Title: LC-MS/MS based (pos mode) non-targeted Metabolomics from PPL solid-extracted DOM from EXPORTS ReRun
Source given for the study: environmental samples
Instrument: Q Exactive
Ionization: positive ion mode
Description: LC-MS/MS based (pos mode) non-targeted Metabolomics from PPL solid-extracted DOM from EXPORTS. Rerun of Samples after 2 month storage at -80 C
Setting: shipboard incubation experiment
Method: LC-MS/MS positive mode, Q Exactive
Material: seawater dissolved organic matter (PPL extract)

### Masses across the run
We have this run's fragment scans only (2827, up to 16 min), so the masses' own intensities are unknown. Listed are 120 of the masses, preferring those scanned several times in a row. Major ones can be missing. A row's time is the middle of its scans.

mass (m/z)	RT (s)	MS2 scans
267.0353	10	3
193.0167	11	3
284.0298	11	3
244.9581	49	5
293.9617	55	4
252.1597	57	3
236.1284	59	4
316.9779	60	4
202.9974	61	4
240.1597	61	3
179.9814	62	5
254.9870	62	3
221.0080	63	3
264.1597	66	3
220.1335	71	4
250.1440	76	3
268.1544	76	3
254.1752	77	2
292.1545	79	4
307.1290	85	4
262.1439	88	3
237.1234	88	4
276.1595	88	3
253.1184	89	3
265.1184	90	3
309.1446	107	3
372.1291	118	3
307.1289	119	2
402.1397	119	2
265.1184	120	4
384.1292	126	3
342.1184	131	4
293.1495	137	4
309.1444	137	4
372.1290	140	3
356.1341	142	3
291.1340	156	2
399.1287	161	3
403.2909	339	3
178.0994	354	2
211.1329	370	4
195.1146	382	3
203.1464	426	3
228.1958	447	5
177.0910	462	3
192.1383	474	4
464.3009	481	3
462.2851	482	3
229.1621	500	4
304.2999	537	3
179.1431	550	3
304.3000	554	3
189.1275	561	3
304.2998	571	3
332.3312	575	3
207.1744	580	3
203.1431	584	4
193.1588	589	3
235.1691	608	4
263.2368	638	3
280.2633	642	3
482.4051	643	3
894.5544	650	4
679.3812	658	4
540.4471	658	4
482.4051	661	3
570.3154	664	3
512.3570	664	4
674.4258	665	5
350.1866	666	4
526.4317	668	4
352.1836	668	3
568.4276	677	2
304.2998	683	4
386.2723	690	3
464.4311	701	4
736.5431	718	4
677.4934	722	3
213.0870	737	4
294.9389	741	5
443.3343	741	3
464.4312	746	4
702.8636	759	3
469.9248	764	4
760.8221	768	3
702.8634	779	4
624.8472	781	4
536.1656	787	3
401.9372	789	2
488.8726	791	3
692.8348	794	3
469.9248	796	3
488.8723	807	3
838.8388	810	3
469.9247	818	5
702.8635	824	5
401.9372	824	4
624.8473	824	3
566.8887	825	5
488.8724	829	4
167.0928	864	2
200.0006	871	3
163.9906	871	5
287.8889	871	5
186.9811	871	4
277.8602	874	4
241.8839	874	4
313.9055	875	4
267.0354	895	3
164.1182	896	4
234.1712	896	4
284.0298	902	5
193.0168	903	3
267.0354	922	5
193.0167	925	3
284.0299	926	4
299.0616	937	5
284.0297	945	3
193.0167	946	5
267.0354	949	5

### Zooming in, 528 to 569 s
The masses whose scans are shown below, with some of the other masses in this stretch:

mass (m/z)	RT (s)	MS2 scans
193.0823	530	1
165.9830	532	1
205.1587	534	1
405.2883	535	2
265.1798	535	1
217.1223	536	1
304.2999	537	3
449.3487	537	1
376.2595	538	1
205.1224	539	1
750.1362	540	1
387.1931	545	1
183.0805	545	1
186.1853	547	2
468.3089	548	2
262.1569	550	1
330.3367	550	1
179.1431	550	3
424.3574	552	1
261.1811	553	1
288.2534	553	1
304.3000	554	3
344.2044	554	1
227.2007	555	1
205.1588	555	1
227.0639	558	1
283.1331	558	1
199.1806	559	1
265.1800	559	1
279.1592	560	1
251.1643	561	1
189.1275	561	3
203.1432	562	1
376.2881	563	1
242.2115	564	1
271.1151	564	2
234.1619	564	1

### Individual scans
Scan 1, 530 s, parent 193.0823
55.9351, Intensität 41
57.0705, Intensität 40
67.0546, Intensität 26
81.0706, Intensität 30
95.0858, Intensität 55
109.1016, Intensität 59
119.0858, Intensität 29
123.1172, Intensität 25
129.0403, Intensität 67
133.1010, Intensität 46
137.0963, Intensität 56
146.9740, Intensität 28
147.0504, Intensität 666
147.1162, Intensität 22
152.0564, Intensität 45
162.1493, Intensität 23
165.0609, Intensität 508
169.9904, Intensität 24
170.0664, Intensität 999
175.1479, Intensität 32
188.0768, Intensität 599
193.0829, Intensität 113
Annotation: Low-mass fragments fit 137.0963 C9H13O+, 109.1016 C8H13+, 95.0858 C7H11+.

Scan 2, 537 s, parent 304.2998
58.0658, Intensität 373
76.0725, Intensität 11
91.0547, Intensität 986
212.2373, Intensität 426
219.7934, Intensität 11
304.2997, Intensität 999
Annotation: Benzododecinium, CCCCCCCCCCCC[N+](C)(C)Cc1ccccc1 or a close isomer (C21H38N, [M]+). Estimated probability 0.97.
Fragment ions: m/z 58.0658 C3H8N+ | m/z 91.0547 C7H7+ | m/z 212.2373 C14H30N+ | m/z 304.2997 precursor

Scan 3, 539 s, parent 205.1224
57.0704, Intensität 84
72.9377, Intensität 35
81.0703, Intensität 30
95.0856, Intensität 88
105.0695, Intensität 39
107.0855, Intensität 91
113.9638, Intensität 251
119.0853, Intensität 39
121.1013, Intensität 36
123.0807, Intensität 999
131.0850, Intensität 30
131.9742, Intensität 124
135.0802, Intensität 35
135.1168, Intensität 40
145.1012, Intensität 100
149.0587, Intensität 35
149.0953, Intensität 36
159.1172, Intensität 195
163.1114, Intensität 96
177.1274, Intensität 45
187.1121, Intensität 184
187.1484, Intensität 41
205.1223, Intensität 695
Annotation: Ion formula C13H17O2+; adduct and structure open. Estimated probability 1.00.
Fragment ions: m/z 57.0704 C4H9+ | m/z 95.0856 C7H11+ | m/z 107.0855 C8H11+ | m/z 123.0807 C8H11O+ | m/z 145.1012 C11H13+ | m/z 159.1172 C12H15+ | m/z 163.1114 C11H15O+ | m/z 177.1274 C12H17O+ | m/z 187.1121 C13H15O+ | m/z 205.1223 precursor

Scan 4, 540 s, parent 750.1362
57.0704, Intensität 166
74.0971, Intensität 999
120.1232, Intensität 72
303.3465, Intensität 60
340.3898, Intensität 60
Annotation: Candidate ion formulas, none certain: C28H32NO23+, score 0.36. Low-mass fragments fit 74.0971 C4H12N+, 57.0704 C4H9+.

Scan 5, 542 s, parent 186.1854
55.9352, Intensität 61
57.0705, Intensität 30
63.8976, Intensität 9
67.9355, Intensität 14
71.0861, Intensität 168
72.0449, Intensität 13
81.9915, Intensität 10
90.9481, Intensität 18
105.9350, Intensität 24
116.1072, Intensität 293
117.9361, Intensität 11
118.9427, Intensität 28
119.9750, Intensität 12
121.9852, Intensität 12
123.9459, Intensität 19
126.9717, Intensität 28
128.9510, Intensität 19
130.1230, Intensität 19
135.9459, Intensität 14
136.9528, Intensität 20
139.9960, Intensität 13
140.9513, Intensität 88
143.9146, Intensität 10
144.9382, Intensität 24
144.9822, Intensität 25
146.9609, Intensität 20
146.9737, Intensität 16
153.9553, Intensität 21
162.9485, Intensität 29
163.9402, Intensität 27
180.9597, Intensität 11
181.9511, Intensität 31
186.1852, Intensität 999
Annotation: C11H24NO+; most likely C11H23NO as [M+H]+. No structure assigned. Estimated probability 0.99.
Fragment ions: m/z 57.0705 C4H9+ | m/z 71.0861 C5H11+ | m/z 72.0449 C3H6NO+ | m/z 116.1072 C6H14NO+ | m/z 130.1230 C7H16NO+ | m/z 186.1852 precursor

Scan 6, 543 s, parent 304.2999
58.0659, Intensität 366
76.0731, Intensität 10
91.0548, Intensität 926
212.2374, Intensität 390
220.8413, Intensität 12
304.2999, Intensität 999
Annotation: Benzododecinium, CCCCCCCCCCCC[N+](C)(C)Cc1ccccc1 or a close isomer (C21H38N, [M]+). Estimated probability 0.97.
Fragment ions: m/z 58.0659 C3H8N+ | m/z 91.0548 C7H7+ | m/z 212.2374 C14H30N+ | m/z 304.2999 precursor

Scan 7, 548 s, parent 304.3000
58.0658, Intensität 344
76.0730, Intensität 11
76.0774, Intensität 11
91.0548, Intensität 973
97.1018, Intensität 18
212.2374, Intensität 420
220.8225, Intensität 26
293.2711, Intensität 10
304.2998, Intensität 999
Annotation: Benzododecinium, CCCCCCCCCCCC[N+](C)(C)Cc1ccccc1 or a close isomer (C21H38N, [M]+). Estimated probability 0.97.
Fragment ions: m/z 58.0658 C3H8N+ | m/z 91.0548 C7H7+ | m/z 212.2374 C14H30N+ | m/z 304.2998 precursor

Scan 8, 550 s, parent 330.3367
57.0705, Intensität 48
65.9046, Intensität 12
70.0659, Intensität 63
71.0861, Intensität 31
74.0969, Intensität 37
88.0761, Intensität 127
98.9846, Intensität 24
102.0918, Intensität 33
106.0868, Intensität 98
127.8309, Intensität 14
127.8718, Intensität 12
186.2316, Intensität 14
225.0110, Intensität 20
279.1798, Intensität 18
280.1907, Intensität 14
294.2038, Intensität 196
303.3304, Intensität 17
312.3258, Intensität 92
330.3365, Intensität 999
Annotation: Ion formula C20H44NO2+; adduct and structure open. Estimated probability 1.00.
Fragment ions: m/z 57.0705 C4H9+ | m/z 71.0861 C5H11+ | m/z 330.3365 precursor

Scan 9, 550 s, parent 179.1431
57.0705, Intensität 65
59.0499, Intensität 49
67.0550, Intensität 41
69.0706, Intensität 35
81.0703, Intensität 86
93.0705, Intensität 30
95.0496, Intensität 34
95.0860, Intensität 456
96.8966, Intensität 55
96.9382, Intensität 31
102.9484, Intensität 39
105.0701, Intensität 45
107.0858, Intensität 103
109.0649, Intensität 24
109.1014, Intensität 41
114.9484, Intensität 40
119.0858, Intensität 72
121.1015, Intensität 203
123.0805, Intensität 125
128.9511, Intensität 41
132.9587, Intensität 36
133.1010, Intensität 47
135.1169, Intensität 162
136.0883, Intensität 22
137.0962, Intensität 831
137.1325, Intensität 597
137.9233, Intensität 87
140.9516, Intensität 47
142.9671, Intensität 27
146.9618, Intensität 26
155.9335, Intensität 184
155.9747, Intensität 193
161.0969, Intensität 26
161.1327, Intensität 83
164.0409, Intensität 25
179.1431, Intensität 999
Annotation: Ion formula C12H19O+; adduct and structure open. Estimated probability 1.00.
Fragment ions: m/z 57.0705 C4H9+ | m/z 59.0499 C3H7O+ | m/z 67.0550 C5H7+ | m/z 69.0706 C5H9+ | m/z 81.0703 C6H9+ | m/z 95.0496 C6H7O+ | m/z 95.0860 C7H11+ | m/z 105.0701 C8H9+ | m/z 107.0858 C8H11+ | m/z 109.1014 C8H13+ | m/z 119.0858 C9H11+ | m/z 121.1015 C9H13+ | m/z 123.0805 C8H11O+ | m/z 133.1010 C10H13+ | m/z 135.1169 C10H15+ | m/z 137.0962 C9H13O+ | m/z 137.1325 C10H17+ | m/z 161.1327 C12H17+ | m/z 179.1431 precursor

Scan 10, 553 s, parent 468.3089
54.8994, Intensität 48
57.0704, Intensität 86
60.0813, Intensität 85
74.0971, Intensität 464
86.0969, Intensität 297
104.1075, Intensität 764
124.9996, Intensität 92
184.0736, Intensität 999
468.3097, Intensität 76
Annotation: [M+H]+ of LPC 14:0, C22H46NO7P (rule-based lipid annotation).
Fragment ions: m/z 57.0704 C4H9+ | m/z 60.0813 C3H10N+ | m/z 74.0971 C4H12N+ | m/z 86.0969 C5H12N+ | m/z 104.1075 C5H14NO+ | m/z 124.9996 C2H6O4P+ | m/z 184.0736 C5H15NO4P+ | m/z 468.3097 precursor

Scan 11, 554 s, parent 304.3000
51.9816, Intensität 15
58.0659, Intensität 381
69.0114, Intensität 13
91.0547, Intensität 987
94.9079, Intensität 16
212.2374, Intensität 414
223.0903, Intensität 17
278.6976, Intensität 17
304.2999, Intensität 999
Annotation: Benzododecinium, CCCCCCCCCCCC[N+](C)(C)Cc1ccccc1 or a close isomer (C21H38N, [M]+). Estimated probability 0.97.
Fragment ions: m/z 58.0659 C3H8N+ | m/z 91.0547 C7H7+ | m/z 212.2374 C14H30N+ | m/z 304.2999 precursor

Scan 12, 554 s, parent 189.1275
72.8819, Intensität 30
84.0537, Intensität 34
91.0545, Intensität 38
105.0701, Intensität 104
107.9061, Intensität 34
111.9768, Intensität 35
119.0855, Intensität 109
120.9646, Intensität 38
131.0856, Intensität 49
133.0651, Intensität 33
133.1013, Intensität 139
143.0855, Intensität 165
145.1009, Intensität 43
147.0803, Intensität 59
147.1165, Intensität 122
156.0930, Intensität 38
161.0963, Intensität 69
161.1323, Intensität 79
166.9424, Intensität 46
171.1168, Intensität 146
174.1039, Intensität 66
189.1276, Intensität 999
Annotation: Ion formula C13H17O+; adduct and structure open. Estimated probability 1.00.
Fragment ions: m/z 91.0545 C7H7+ | m/z 105.0701 C8H9+ | m/z 119.0855 C9H11+ | m/z 131.0856 C10H11+ | m/z 133.0651 C9H9O+ | m/z 133.1013 C10H13+ | m/z 143.0855 C11H11+ | m/z 145.1009 C11H13+ | m/z 147.0803 C10H11O+ | m/z 147.1165 C11H15+ | m/z 156.0930 C12H12+• | m/z 161.0963 C11H13O+ | m/z 161.1323 C12H17+ | m/z 171.1168 C13H15+ | m/z 174.1039 C12H14O+• | m/z 189.1276 precursor

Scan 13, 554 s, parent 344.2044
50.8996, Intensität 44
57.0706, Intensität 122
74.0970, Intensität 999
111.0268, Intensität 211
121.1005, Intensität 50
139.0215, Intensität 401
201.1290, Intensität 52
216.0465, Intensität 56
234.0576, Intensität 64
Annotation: Candidate ion formulas, none certain: C21H30NOS+, score 0.86. Top candidate: [M+H]+ of C21H29NOS. If C21H30NOS+: fragment formulas: 139.0215 C7H7OS+, 121.1005 C9H13+, 111.0268 C6H7S+, 74.0970 C4H12N+, 57.0706 C4H9+.

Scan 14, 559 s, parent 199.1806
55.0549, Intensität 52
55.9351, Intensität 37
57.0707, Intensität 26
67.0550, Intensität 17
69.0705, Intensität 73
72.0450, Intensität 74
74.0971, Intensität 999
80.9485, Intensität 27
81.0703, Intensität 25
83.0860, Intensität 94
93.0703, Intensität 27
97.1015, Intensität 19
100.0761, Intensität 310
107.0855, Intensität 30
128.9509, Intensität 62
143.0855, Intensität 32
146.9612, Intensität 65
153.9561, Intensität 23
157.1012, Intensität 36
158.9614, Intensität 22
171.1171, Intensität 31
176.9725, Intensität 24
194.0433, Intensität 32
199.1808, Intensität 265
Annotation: C11H23N2O+; most likely C11H22N2O as [M+H]+. No structure assigned. Estimated probability 0.93.
Fragment ions: m/z 55.0549 C4H7+ | m/z 69.0705 C5H9+ | m/z 72.0450 C3H6NO+ | m/z 74.0971 C4H12N+ | m/z 83.0860 C6H11+ | m/z 100.0761 C5H10NO+ | m/z 199.1808 precursor
Candidates for C11H22N2O [M+H]+, with the chance of each: 3-cyclohexyl-1,1-diethylurea, CCN(CC)C(=O)NC1CCCCC1 0.20 | other 0.80

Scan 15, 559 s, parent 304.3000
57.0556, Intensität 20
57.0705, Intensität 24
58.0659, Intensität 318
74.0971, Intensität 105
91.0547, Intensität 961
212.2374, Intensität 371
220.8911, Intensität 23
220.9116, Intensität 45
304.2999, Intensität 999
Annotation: Benzododecinium, CCCCCCCCCCCC[N+](C)(C)Cc1ccccc1 or a close isomer (C21H38N, [M]+). Estimated probability 0.96. Class: Benzene and substituted derivatives.
Fragment ions: m/z 58.0659 C3H8N+ | m/z 74.0971 C4H12N+ | m/z 91.0547 C7H7+ | m/z 212.2374 C14H30N+ | m/z 304.2999 precursor

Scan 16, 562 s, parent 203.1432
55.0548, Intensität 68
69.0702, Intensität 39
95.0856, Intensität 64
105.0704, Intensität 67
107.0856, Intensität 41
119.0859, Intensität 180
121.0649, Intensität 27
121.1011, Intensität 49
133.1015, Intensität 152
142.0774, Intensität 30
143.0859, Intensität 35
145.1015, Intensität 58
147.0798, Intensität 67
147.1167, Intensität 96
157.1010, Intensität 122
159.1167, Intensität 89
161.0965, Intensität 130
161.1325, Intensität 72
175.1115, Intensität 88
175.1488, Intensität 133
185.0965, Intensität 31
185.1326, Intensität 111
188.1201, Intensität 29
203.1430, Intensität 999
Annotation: Ion formula C14H19O+; adduct and structure open. Estimated probability 1.00.
Fragment ions: m/z 55.0548 C4H7+ | m/z 69.0702 C5H9+ | m/z 95.0856 C7H11+ | m/z 105.0704 C8H9+ | m/z 107.0856 C8H11+ | m/z 119.0859 C9H11+ | m/z 121.0649 C8H9O+ | m/z 121.1011 C9H13+ | m/z 133.1015 C10H13+ | m/z 142.0774 C11H10+• | m/z 143.0859 C11H11+ | m/z 145.1015 C11H13+ | m/z 147.0798 C10H11O+ | m/z 147.1167 C11H15+ | m/z 157.1010 C12H13+ | m/z 159.1167 C12H15+ | m/z 161.0965 C11H13O+ | m/z 161.1325 C12H17+ | m/z 175.1115 C12H15O+ | m/z 175.1488 C13H19+ | m/z 185.1326 C14H17+ | m/z 188.1201 C13H16O+• | m/z 203.1430 precursor

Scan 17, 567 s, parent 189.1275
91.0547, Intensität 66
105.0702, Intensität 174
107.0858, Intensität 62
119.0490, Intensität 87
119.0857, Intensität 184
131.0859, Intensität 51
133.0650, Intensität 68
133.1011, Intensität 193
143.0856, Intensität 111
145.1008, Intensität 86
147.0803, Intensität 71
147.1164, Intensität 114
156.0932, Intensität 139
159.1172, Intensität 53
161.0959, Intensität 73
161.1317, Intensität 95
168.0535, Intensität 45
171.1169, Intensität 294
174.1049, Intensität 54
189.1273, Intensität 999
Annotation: Ion formula C13H17O+; adduct and structure open. Estimated probability 1.00.
Fragment ions: m/z 91.0547 C7H7+ | m/z 105.0702 C8H9+ | m/z 107.0858 C8H11+ | m/z 119.0490 C8H7O+ | m/z 119.0857 C9H11+ | m/z 131.0859 C10H11+ | m/z 133.0650 C9H9O+ | m/z 133.1011 C10H13+ | m/z 143.0856 C11H11+ | m/z 145.1008 C11H13+ | m/z 147.0803 C10H11O+ | m/z 147.1164 C11H15+ | m/z 156.0932 C12H12+• | m/z 159.1172 C12H15+ | m/z 161.0959 C11H13O+ | m/z 171.1169 C13H15+ | m/z 174.1049 C12H14O+• | m/z 189.1273 precursor

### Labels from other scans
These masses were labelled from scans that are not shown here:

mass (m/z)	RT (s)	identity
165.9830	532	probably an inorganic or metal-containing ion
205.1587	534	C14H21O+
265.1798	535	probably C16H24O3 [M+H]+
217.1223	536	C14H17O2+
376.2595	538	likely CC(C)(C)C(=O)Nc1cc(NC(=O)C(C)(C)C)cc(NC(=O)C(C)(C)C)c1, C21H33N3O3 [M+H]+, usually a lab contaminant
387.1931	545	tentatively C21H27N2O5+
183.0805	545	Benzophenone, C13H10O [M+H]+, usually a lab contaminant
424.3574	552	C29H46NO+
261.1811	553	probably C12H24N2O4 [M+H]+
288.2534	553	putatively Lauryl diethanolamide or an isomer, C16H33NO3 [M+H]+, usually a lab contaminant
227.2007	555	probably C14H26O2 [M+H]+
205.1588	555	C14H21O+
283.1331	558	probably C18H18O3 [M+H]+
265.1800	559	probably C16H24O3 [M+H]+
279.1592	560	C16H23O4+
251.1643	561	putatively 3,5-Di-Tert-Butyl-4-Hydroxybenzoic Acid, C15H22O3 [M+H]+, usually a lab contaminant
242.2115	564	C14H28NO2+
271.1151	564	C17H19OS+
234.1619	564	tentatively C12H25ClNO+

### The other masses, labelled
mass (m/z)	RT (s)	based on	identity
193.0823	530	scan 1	unknown
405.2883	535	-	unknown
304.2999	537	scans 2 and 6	Benzododecinium or an isomer, C21H38N [M]+, usually a lab contaminant
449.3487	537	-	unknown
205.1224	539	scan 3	C13H17O2+
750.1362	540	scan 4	unknown
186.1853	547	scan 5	probably C11H23NO [M+H]+
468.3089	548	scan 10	LPC 14:0, C22H46NO7P [M+H]+
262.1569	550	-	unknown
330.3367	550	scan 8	C20H44NO2+
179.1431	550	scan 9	C12H19O+
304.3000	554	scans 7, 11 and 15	Benzododecinium or an isomer, C21H38N [M]+, usually a lab contaminant
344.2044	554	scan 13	unknown
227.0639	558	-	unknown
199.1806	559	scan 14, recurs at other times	probably C11H22N2O [M+H]+ (perhaps background, or a peak's tail)
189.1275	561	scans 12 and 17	C13H17O+
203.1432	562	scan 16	C14H19O+
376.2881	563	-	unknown